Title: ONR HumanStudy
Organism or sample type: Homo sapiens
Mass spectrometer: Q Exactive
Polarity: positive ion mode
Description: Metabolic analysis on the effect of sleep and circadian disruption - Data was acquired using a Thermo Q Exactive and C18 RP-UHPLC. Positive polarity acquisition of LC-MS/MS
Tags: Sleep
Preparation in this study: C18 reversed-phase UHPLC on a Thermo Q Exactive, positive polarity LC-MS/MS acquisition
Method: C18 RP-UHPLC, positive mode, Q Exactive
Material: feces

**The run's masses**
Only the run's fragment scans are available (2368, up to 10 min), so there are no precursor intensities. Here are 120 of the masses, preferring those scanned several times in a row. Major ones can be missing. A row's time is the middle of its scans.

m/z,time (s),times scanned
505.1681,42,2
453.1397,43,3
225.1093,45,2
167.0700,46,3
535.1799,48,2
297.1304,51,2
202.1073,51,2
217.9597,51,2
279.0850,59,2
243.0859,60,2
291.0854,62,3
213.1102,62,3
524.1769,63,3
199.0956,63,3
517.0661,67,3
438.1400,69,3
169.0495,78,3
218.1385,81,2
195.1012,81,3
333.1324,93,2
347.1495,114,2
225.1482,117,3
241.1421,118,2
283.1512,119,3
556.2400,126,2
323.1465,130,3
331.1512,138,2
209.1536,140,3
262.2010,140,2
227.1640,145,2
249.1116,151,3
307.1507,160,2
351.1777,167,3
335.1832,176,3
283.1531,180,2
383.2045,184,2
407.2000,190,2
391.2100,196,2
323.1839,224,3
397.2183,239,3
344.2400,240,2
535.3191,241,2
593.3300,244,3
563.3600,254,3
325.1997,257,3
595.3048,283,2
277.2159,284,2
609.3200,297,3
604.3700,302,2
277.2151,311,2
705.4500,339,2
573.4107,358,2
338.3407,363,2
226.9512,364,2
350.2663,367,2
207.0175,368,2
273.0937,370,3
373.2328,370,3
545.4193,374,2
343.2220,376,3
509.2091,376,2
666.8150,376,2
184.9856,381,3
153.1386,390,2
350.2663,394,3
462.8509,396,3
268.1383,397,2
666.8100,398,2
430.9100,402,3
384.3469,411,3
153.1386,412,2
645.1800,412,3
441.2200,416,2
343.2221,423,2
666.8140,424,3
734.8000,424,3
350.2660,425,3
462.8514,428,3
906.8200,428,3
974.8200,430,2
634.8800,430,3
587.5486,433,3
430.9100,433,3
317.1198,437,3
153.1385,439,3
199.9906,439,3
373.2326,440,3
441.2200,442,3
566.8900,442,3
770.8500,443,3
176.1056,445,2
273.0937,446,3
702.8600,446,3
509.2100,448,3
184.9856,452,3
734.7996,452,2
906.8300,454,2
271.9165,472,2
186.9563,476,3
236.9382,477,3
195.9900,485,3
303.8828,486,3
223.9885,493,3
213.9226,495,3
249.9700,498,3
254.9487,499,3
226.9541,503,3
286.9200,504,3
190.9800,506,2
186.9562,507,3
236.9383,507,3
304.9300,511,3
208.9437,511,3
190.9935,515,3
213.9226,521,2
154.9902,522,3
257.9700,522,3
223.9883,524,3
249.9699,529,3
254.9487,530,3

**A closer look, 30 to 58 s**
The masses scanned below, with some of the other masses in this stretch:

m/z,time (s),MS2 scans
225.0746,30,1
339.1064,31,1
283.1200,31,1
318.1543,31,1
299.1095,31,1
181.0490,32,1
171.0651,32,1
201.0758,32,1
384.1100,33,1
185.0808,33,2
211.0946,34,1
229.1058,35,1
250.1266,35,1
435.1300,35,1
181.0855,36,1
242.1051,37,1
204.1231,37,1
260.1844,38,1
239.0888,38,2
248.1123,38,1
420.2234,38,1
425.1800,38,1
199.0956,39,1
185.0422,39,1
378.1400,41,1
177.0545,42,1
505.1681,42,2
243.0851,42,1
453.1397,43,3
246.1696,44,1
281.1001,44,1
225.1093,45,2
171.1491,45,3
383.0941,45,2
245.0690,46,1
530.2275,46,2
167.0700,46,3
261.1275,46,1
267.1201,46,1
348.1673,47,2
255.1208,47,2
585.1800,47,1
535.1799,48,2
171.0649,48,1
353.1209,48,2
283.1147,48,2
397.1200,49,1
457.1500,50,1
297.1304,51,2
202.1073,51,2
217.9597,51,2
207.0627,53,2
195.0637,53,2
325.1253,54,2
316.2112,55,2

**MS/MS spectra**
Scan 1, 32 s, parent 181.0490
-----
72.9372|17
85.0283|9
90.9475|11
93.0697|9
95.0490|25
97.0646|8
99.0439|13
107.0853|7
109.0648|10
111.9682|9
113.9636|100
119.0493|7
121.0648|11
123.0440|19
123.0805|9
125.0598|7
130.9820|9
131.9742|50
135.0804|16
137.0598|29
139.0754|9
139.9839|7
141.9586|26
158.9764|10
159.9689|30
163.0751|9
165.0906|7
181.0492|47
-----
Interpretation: Losses from the precursor: CO2 to 137.0598, C3H2O3 to 95.0490. The ion is C9H9O4+. A better scan would help confirm this. Some main peaks are unassigned, so the spectrum may be mixed.

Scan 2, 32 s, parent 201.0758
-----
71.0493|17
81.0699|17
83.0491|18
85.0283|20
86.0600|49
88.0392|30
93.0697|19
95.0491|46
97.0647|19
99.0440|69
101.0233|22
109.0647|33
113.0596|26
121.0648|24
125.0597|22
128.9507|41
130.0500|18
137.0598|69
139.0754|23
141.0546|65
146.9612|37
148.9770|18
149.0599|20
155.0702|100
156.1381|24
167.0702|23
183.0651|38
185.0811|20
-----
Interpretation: Losses from the precursor: H2O to 183.0651, CH2O2 to 155.0702, C2H4O2 to 141.0546, CH2O2 + H2O to 137.0598. The ion is C9H13O5+. A better scan would help confirm this.

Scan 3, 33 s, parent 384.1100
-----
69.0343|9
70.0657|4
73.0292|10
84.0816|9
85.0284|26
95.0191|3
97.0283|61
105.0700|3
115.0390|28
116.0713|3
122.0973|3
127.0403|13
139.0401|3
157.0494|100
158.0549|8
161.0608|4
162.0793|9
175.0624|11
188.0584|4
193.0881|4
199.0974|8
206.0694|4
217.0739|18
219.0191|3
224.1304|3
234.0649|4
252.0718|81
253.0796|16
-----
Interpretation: Fragments with one fitting formula: 115.0390 C5H7O3+, 85.0284 C4H5O2+, 84.0816 C5H10N+, 73.0292 C3H5O2+, 69.0343 C4H5O+. Tentative formulas, best first: C20H19ClN3O3+ 0.24.

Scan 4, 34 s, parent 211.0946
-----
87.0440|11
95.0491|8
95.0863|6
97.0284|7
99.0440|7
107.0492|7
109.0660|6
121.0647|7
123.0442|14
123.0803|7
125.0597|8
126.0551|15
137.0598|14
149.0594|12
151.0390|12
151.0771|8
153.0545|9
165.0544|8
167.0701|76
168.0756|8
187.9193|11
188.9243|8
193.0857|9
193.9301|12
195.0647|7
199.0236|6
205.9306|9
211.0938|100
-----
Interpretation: Fragments with one fitting formula: 95.0863 C7H11+, 87.0440 C4H7O2+. Tentative formulas, best first: C11H15O4+ 0.47. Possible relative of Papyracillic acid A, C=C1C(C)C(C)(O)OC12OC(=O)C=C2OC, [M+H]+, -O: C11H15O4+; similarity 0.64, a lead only.

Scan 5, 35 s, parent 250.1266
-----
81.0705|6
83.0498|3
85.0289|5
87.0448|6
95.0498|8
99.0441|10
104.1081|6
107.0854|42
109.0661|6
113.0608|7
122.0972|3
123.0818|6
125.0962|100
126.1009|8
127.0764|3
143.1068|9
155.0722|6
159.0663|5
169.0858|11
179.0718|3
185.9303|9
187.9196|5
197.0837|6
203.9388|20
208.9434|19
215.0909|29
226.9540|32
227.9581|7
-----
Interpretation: Losses from the precursor: H2O + NH3 to 215.0909. Tentative composition C10H20NO6+. Another ion of the same compound would help confirm this.

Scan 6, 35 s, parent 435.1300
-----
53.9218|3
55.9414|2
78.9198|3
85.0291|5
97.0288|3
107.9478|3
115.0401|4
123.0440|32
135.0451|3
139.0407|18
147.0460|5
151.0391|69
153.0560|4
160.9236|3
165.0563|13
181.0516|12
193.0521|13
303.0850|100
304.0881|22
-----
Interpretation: Tentative composition C21H23O10+. Another ion of the same compound would help confirm this.

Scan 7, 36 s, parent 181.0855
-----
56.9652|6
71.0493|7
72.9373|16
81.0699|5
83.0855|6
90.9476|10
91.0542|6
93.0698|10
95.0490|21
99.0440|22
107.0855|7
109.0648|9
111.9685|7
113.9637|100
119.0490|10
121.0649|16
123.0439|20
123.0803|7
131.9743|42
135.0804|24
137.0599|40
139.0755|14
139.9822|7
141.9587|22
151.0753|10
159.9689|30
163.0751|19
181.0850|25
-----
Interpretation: Losses from the precursor: H2O to 163.0751, C2H2O to 139.0755, CH2O2 to 135.0804, C2H4O2 to 121.0649. Fragment formulas: 163.0751 C10H11O2+, 137.0599 C8H9O2+, 135.0804 C9H11O+, 123.0439 C7H7O2+, 99.0440 C5H7O2+, 95.0490 C6H7O+. Tentative composition C10H13O3+.

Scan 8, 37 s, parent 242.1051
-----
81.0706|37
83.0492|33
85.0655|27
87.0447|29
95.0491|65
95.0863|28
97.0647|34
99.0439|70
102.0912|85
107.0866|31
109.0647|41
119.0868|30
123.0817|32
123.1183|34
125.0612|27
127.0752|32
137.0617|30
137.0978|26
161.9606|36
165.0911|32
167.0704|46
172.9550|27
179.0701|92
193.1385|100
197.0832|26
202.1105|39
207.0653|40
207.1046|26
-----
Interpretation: Losses from the precursor: CH3NO to 197.0832. Fragments with one fitting formula: 107.0866 C8H11+, 95.0863 C7H11+, 85.0655 C5H9O+, 81.0706 C6H9+.

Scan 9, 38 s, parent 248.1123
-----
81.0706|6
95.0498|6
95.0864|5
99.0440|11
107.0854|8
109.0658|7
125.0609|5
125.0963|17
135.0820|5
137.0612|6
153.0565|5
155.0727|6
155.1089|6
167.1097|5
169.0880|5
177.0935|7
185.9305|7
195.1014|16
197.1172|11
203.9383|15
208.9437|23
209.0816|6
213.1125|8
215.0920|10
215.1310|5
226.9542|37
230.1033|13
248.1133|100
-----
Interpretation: Losses from the precursor: H2O to 230.1033. Fragments with one fitting formula: 125.0609 C7H9O2+, 109.0658 C7H9O+, 95.0864 C7H11+, 95.0498 C6H7O+, 81.0706 C6H9+.

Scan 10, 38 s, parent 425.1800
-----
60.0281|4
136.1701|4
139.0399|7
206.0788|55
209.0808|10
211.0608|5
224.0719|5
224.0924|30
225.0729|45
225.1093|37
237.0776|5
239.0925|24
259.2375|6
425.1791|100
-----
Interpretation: Ion C19H30NaO9+, likely [M+Na]+ of C19H30O9; structure open. Another ion of the same compound would help confirm this.

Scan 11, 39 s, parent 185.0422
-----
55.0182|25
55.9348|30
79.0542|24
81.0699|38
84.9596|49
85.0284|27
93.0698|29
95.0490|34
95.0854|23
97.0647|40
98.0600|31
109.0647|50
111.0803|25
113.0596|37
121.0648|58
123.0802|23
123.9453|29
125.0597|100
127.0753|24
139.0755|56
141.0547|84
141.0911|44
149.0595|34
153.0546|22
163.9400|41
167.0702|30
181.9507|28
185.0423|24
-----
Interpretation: Tentative composition C6H10NaO5+. Possibly formed in the source. Some main peaks are unassigned, so the spectrum may be mixed.

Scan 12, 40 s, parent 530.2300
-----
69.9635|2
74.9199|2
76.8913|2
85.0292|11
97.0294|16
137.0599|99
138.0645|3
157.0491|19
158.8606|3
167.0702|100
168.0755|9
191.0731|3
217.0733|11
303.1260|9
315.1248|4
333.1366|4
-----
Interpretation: Fragments with one fitting formula: 97.0294 C5H5O2+, 85.0292 C4H5O2+.

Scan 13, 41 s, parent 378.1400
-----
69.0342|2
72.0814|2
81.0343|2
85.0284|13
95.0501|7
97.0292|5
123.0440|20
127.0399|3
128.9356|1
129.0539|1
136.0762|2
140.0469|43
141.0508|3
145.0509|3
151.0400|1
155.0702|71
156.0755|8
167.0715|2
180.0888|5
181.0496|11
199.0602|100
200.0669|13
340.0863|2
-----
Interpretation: Peaks explained: 199.0602 C9H11O5+, 181.0496 C9H9O4+, 155.0702 C8H11O3+, 123.0440 C7H7O2+, 95.0501 C6H7O+, 85.0284 C4H5O2+. [M+NH4]+ of C15H20O10: Glucosyringic acid, COc1cc(C(=O)O)cc(OC)c1OC1OC(CO)C(O)C(O)C1O, or an isomer much like it. Class: Tannins.
Structure candidates for C15H20O10 [M+NH4]+, most likely first:
- Glucosyringic acid, COc1cc(C(=O)O)cc(OC)c1OC1OC(CO)C(O)C(O)C1O: 0.40
- Benzoic acid + 1O, 2MeO, O-Hex, COc1cc(C(=O)OC2OC(CO)C(O)C(O)C2O)cc(OC)c1O: 0.12
- other: 0.48

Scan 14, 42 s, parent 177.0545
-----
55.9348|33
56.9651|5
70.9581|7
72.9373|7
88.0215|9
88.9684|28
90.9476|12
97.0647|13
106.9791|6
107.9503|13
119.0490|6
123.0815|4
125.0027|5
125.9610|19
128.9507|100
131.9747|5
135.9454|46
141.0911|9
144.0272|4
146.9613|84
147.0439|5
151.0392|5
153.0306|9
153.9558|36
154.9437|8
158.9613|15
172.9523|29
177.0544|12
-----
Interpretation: Tentative composition C10H9O3+. Another ion of the same compound would help confirm this. Some main peaks are unassigned, so the spectrum may be mixed.

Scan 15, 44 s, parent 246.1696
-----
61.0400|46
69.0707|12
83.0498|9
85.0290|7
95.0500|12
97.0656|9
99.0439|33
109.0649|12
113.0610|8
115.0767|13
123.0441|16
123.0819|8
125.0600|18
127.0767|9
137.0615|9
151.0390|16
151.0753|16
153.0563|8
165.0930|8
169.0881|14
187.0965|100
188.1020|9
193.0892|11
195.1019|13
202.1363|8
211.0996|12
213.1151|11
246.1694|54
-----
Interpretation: Losses from the precursor: C3H9N to 187.0965. Tentative composition C12H24NO4+. A better scan would help confirm this.

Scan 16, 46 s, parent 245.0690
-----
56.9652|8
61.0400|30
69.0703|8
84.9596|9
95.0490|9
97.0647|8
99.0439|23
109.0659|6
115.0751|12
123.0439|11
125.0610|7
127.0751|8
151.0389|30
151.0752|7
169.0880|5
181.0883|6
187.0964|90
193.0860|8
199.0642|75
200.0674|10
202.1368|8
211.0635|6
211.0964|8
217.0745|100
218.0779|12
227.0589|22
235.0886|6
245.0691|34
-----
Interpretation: Losses from the precursor: H2O to 227.0589, CO to 217.0745, CH2O2 to 199.0642. Tentative formulas, best first: C8H13N4O3S+ 0.61. If right, neutral C8H12N4O3S, [M+H]+. Assuming C8H13N4O3S+: assigned product ions: 217.0745 C7H13N4O2S+, 199.0642 C7H11N4OS+.

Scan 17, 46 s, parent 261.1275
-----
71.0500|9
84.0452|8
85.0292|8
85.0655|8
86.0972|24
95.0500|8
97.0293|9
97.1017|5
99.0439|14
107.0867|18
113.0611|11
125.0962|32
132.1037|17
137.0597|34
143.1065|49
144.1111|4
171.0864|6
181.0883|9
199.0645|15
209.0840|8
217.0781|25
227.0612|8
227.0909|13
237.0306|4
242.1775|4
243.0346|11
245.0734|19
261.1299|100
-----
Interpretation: Fragments with one fitting formula: 107.0867 C8H11+, 97.0293 C5H5O2+, 86.0972 C5H12N+, 85.0655 C5H9O+, 71.0500 C4H7O+. Tentative formulas, best first: C11H21N2O3S+ 0.11.

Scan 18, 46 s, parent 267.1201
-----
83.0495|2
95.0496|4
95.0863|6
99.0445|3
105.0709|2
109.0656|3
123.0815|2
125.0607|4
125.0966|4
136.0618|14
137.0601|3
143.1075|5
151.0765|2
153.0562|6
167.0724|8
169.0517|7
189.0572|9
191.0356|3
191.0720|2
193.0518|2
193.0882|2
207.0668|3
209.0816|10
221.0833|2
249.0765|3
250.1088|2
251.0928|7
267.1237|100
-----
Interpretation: Fragments with one fitting formula: 143.1075 C8H15O2+, 125.0607 C7H9O2+, 109.0656 C7H9O+, 105.0709 C8H9+, 95.0863 C7H11+.

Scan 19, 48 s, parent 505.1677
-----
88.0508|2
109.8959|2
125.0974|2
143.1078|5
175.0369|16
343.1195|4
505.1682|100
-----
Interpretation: Ion C23H30NaO11+, likely [M+Na]+ of C23H30O11; structure open. A better scan would help confirm this.

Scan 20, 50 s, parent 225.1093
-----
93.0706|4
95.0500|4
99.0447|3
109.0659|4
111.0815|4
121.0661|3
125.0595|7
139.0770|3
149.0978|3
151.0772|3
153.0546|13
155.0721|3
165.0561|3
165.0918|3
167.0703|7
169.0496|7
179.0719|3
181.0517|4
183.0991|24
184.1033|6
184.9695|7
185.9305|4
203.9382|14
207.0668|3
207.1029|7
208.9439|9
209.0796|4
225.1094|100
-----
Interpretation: Losses from the precursor: C2H2O to 183.0991. Fragment formulas: 209.0796 C9H14NaO4+, 183.0991 C8H16NaO3+, 125.0595 C7H9O2+, 111.0815 C7H11O+, 95.0500 C6H7O+, 93.0706 C7H9+. Ion C10H18NaO4+, likely [M+Na]+ of C10H18O4; structure open.

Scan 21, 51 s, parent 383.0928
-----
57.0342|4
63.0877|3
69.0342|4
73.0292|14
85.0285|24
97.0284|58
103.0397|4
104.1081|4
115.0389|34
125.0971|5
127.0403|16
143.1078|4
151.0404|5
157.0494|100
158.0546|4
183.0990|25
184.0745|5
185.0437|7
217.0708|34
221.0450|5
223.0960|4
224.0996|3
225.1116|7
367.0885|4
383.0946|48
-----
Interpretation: Appears at about the same time as scan 13, and the two masses fit one molecule, C15H20O10, as [M+NH4]+ there and [M+Na]+ here. So this ion is probably C15H20NaO10+.

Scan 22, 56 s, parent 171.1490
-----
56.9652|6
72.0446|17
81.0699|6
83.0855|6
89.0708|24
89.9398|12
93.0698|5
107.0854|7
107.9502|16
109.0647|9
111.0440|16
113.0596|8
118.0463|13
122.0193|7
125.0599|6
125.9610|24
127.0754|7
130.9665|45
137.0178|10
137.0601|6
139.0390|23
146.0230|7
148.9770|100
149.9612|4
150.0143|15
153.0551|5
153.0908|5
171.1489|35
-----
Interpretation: Fragment formulas: 107.0854 C8H11+, 89.0708 C3H9N2O+, 81.0699 C6H9+, 72.0446 C3H6NO+. Tentative composition C9H19N2O+. Some main peaks are unassigned, so the spectrum may be mixed.

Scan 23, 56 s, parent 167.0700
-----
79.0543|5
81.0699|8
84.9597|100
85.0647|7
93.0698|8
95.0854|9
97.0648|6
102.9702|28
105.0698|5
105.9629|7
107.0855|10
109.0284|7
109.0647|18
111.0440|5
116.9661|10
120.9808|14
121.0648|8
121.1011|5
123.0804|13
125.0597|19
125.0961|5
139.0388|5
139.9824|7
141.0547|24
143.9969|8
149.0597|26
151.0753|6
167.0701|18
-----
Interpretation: Losses from the precursor: H2O to 149.0597, C2H2O to 125.0597. Ion C9H11O3+, likely [M+H]+ of C9H10O3; structure open. Some main peaks are unassigned, so the spectrum may be mixed.

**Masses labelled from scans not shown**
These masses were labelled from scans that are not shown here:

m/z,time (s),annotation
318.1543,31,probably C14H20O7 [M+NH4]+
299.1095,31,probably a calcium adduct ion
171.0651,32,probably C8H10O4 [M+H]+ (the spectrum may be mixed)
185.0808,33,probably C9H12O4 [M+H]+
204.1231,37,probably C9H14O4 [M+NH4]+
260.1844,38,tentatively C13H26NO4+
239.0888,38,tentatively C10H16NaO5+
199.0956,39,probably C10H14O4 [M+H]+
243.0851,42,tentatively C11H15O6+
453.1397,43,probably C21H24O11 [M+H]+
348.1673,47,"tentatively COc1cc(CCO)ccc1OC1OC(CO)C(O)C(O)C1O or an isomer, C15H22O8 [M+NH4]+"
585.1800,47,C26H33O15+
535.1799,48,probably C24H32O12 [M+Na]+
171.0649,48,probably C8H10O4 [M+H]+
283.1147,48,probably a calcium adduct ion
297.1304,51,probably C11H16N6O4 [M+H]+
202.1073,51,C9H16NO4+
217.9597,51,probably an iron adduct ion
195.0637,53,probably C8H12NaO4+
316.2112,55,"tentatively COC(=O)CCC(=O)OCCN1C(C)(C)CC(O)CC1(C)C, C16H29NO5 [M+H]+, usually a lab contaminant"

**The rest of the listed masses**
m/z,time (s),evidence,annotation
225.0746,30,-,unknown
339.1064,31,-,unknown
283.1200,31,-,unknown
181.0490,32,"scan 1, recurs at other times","probably C9H9O4+ (the spectrum may be mixed) (perhaps background, or a peak's tail)"
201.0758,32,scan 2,probably C9H13O5+
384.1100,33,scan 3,unknown
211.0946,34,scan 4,unknown
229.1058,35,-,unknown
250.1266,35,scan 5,tentatively C10H20NO6+
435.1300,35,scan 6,tentatively C21H23O10+
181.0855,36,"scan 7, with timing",probably [M+H-H2O]+ of the molecule that gives 199.0956 (C10H14O4)
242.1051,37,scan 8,unknown
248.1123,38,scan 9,unknown
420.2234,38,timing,probably [M+NH4]+ of the molecule that gives 425.1800 (C19H30O9)
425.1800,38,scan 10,probably C19H30O9 [M+Na]+
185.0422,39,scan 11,tentatively C6H10NaO5+ (the spectrum may be mixed)
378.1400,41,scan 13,"Glucosyringic acid or an isomer, C15H20O10 [M+NH4]+"
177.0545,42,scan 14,tentatively C10H9O3+ (the spectrum may be mixed)
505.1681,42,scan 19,probably C23H30O11 [M+Na]+
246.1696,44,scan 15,tentatively C12H24NO4+
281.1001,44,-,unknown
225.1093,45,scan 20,probably C10H18O4 [M+Na]+
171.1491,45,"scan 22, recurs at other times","tentatively C9H19N2O+ (the spectrum may be mixed) (perhaps background, or a peak's tail)"
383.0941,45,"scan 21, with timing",probably [M+Na]+ of the molecule that gives 378.1400 (Glucosyringic acid or an isomer)
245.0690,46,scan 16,unknown
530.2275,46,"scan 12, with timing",probably [M+NH4]+ of the molecule that gives 535.1799 (C24H32O12)
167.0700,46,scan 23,probably C9H10O3 [M+H]+ (the spectrum may be mixed)
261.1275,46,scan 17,unknown
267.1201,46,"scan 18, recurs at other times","unknown (perhaps background, or a peak's tail)"
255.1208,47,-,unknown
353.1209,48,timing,probably [M+Na]+ of the molecule that gives 348.1673 (tentatively COc1cc(CCO)ccc1OC1OC(CO)C(O)C(O)C1O or an isomer)
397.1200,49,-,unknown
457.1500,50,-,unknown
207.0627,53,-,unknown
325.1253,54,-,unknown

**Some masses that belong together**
- At 38 s, 2 masses probably come from one molecule, C19H30O9: 425.1800 [M+Na]+ and 420.2234 [M+NH4]+.
- At 39 s, 2 masses probably come from one molecule, C10H14O4: 199.0956 [M+H]+ and 181.0855 [M+H-H2O]+.
- At 41 s, 2 masses probably come from one molecule, Glucosyringic acid or an isomer (C15H20O10): 378.1400 [M+NH4]+ and 383.0941 [M+Na]+.
- At 47 s, 2 masses probably come from one molecule, tentatively COc1cc(CCO)ccc1OC1OC(CO)C(O)C(O)C1O or an isomer (C15H22O8): 348.1673 [M+NH4]+ and 353.1209 [M+Na]+.
- At 48 s, 2 masses probably come from one molecule, C24H32O12: 535.1799 [M+Na]+ and 530.2275 [M+NH4]+.